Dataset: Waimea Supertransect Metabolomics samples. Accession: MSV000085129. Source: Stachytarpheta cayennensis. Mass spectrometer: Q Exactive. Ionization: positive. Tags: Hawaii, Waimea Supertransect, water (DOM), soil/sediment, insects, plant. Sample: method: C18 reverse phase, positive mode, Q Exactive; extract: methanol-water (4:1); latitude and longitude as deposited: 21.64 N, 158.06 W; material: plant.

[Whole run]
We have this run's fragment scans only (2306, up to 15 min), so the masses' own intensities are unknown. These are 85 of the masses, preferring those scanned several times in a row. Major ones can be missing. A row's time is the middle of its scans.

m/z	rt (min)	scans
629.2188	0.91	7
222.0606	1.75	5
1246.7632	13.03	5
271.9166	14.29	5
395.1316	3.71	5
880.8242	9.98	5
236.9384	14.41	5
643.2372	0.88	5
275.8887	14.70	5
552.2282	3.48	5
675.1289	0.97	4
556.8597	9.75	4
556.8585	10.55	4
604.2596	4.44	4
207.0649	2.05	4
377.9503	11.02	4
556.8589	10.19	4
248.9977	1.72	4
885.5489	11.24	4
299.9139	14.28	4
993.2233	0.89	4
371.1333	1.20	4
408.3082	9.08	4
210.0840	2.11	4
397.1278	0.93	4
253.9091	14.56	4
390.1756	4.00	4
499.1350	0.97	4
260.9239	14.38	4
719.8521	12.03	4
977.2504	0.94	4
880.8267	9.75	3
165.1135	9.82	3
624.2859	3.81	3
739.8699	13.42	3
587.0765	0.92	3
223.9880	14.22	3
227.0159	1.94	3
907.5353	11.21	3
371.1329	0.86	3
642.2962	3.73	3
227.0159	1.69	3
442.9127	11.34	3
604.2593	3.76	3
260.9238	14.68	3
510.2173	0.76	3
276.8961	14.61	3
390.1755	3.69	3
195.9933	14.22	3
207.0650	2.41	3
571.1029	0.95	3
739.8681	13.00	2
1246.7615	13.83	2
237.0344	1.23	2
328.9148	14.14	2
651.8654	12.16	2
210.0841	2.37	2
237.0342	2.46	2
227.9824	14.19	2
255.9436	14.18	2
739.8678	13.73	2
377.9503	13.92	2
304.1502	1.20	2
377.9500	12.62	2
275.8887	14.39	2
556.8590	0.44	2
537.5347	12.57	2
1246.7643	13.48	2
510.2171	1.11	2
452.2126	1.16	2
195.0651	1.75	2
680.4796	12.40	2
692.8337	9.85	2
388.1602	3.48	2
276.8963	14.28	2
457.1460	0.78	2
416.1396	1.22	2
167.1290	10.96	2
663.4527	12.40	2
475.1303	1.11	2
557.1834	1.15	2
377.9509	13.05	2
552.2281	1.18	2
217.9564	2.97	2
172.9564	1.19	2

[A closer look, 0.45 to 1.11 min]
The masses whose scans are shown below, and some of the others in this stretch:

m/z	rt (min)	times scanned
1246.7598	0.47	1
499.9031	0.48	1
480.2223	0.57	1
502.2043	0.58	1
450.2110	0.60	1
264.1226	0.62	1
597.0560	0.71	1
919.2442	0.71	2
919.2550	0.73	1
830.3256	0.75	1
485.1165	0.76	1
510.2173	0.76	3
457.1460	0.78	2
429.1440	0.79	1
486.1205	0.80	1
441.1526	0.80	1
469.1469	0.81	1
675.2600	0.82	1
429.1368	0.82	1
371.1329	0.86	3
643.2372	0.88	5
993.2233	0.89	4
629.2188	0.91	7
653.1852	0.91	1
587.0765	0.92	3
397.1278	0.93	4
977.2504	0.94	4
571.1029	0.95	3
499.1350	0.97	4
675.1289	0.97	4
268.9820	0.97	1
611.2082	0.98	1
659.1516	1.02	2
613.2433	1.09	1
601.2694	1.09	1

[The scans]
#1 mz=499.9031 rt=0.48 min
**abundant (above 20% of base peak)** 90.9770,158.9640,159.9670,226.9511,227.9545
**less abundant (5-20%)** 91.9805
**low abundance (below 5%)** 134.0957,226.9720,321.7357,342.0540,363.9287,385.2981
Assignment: Likely inorganic or metal-containing ion.

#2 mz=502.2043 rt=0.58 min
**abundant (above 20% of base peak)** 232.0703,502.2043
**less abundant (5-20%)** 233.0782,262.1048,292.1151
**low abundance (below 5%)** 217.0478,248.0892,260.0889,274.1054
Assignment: C24H33NNaO9+; most likely C24H33NO9 as [M+Na]+. No structure assigned.
Annotated peaks:
- 502.2043 = C24H33NNaO9+ (precursor)
- 262.1048 = C12H17NNaO4+
- 248.0892 = C11H15NNaO4+
- 233.0782 = C11H14NaO4+
- 232.0703 = C11H13NaO4+•
- 217.0478 = C10H10NaO4+
Chance of each structure for C24H33NO9 [M+Na]+:
- COc1cc(C(NCCO)C(CO)Oc2c(OC)cc(C=CCO)cc2OC)cc(OC)c1O (in silico) (0.20)
- none of these (0.80)

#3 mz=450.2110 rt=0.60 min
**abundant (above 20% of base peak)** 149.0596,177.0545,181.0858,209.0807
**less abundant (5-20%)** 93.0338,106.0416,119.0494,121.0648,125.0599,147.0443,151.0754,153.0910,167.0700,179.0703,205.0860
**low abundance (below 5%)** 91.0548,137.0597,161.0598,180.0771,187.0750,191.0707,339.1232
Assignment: C23H32NO8+; most likely C23H28O8 as [M+NH4]+. No structure assigned.
Annotated peaks:
- 209.0807 = C11H13O4+
- 205.0860 = C12H13O3+
- 181.0858 = C10H13O3+
- 179.0703 = C10H11O3+
- 177.0545 = C10H9O3+
- 167.0700 = C9H11O3+
- 153.0910 = C9H13O2+
- 151.0754 = C9H11O2+
- 149.0596 = C9H9O2+
- 147.0443 = C9H7O2+
- 125.0599 = C7H9O2+
- 121.0648 = C8H9O+
- 119.0494 = C8H7O+
- 93.0338 = C6H5O+
- 91.0548 = C7H7+

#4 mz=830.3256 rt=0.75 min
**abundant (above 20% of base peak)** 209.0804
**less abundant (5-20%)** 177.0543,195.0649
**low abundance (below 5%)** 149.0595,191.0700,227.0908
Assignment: Best ion formula, uncertain: C34H56NO22+. This ion alone may not settle the call.
Annotated peaks:
- 227.0908 = C11H15O5+
- 209.0804 = C11H13O4+
- 195.0649 = C10H11O4+
- 177.0543 = C10H9O3+
- 149.0595 = C9H9O2+

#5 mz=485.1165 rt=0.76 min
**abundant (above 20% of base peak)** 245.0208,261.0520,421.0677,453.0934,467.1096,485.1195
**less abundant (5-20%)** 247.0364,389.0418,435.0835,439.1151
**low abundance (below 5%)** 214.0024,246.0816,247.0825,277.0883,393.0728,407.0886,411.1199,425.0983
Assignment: Tentative formulas, best first: C20H27ClNaO10+, score 0.26.

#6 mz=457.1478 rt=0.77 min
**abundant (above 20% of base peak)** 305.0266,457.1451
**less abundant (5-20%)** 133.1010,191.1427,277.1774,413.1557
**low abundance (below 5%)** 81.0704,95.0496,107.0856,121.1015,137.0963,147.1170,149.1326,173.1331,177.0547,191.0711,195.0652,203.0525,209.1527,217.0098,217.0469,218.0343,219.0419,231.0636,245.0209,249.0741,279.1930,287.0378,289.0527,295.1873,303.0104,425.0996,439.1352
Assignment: Best ion formula, uncertain: C22H26NaO9+.
Annotated peaks:
- 457.1451 = C22H26NaO9+ (precursor)
- 305.0266 = C12H10NaO8+
- 289.0527 = C9H14NaO9+
- 219.0419 = C13H8NaO2+
- 203.0525 = C6H12NaO6+
- 195.0652 = C10H11O4+
- 191.1427 = C13H19O+
- 177.0547 = C10H9O3+
- 137.0963 = C9H13O+
- 133.1010 = C10H13+
- 107.0856 = C8H11+

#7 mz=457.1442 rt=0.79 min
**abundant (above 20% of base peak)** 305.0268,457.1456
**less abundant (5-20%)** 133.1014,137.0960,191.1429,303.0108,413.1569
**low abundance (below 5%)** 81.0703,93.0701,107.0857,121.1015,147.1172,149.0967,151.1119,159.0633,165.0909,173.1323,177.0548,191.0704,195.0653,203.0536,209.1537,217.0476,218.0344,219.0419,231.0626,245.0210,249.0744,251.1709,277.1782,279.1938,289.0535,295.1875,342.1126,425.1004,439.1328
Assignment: Best ion formula, uncertain: C22H26NaO9+.
Annotated peaks:
- 457.1456 = C22H26NaO9+ (precursor)
- 413.1569 = C21H26NaO7+
- 305.0268 = C12H10NaO8+
- 303.0108 = C12H8NaO8+
- 289.0535 = C9H14NaO9+
- 249.0744 = C11H14NaO5+
- 231.0626 = C11H12NaO4+
- 219.0419 = C13H8NaO2+
- 209.1537 = C13H21O2+
- 203.0536 = C6H12NaO6+
- 195.0653 = C10H11O4+
- 191.1429 = C13H19O+
- 191.0704 = C11H11O3+
- 177.0548 = C10H9O3+
- 173.1323 = C13H17+
- 165.0909 = C10H13O2+
- 151.1119 = C10H15O+
- 149.0967 = C10H13O+
- 147.1172 = C11H15+
- 137.0960 = C9H13O+
- 133.1014 = C10H13+
- 121.1015 = C9H13+
- 107.0857 = C8H11+
- 81.0703 = C6H9+

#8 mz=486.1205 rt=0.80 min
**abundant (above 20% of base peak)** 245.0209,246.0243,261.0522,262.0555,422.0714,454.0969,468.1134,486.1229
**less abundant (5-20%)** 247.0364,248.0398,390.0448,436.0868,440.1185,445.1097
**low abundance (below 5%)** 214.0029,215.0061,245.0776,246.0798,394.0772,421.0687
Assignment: Tentative formulas, best first: C18H25NNaO13+, score 0.71. Top candidate: [M+Na]+ of C18H25NO13. Assuming C18H25NNaO13+: assigned ions: 468.1134 C18H23NNaO12+, 454.0969 C17H21NNaO12+, 440.1185 C17H23NNaO11+, 262.0555 C9H12NO8+, 248.0398 C8H10NO8+, 246.0243 C8H8NO8+.

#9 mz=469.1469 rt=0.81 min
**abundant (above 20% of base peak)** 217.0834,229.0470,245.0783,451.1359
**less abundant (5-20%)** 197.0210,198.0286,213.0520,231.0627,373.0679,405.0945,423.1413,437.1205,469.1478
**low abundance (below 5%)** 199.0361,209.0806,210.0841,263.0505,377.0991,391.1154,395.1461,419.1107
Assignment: Tentative formulas, best first: C23H26NaO9+, score 0.69. Top candidate: [M+Na]+ of C23H26O9. Assuming C23H26NaO9+: assigned ions: 451.1359 C23H24NaO8+, 437.1205 C22H22NaO8+, 423.1413 C22H24NaO7+, 245.0783 C12H14NaO4+, 231.0627 C11H12NaO4+, 229.0470 C11H10NaO4+, 217.0834 C11H14NaO3+, 213.0520 C11H10NaO3+, 197.0210 C10H6NaO3+.

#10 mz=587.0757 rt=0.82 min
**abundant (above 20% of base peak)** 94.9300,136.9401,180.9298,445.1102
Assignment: Likely inorganic or metal-containing ion.

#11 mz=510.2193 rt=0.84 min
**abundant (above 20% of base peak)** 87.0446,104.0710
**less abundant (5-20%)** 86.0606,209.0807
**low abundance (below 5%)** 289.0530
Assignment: Best ion formula, uncertain: C21H36NO13+.
Annotated peaks:
- 209.0807 = C11H13O4+
- 104.0710 = C4H10NO2+
- 87.0446 = C4H7O2+
- 86.0606 = C4H8NO+

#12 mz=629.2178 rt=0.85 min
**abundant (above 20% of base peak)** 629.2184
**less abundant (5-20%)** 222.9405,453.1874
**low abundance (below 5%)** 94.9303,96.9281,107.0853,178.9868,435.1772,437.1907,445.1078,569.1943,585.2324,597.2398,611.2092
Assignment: Losses from the precursor: H2O to 611.2092, C6H8O6 to 453.1874.

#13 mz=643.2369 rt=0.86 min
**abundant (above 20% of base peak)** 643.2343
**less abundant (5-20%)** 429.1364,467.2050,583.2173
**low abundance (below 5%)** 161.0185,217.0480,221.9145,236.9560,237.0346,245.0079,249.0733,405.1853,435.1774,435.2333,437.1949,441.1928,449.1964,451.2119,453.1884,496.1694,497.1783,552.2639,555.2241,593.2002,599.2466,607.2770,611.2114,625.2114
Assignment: Losses from the precursor: CH4O to 611.2114, C2H4O2 to 583.2173, C6H8O6 to 467.2050.

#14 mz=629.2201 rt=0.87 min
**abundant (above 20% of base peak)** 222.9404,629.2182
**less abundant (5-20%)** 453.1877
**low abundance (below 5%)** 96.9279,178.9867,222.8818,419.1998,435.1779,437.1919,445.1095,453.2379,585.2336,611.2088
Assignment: Best ion formula, uncertain: C27H42KO14+. This ion alone may not settle the call.

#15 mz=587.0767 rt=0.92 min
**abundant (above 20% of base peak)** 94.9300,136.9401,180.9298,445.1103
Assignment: Likely inorganic or metal-containing ion.

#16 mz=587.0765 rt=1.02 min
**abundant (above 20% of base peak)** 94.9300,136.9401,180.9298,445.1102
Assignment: Likely inorganic or metal-containing ion.

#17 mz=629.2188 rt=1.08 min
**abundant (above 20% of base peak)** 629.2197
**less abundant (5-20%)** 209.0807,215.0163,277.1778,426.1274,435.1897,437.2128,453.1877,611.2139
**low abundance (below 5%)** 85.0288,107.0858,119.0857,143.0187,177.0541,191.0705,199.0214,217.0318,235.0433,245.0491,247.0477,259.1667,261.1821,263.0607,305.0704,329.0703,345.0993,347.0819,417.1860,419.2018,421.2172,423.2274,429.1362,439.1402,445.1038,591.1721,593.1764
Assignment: Losses from the precursor: C6H8O6 to 453.1877.

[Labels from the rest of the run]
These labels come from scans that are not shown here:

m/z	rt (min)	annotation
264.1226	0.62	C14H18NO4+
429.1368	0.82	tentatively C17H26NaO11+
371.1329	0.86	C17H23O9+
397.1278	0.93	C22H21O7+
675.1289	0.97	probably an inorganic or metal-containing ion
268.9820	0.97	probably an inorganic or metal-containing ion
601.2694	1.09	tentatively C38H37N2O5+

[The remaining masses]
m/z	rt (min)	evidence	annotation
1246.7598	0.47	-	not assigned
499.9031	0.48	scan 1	probably an inorganic or metal-containing ion
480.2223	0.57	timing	probably [M+H]+ of the molecule that gives 502.2043 (C24H33NO9)
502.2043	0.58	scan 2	probably C24H33NO9 [M+Na]+
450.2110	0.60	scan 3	probably C23H28O8 [M+NH4]+
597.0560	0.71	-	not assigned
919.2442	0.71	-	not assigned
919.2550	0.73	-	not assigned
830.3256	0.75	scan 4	tentatively C34H56NO22+
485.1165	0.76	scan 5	not assigned
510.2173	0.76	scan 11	tentatively C21H36NO13+
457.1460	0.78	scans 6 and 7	tentatively C22H26NaO9+
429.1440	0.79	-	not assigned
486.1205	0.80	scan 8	not assigned
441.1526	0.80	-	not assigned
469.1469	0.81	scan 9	not assigned
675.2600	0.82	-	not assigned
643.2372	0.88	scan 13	not assigned
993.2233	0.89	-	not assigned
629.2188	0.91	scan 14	tentatively C27H42KO14+
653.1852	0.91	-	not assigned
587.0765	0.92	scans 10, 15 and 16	probably an inorganic or metal-containing ion
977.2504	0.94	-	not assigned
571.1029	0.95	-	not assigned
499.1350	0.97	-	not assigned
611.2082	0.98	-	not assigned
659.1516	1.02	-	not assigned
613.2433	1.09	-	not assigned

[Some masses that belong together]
- At 0.58 min, 2 masses probably come from one molecule, C24H33NO9: 502.2043 [M+Na]+ and 480.2223 [M+H]+.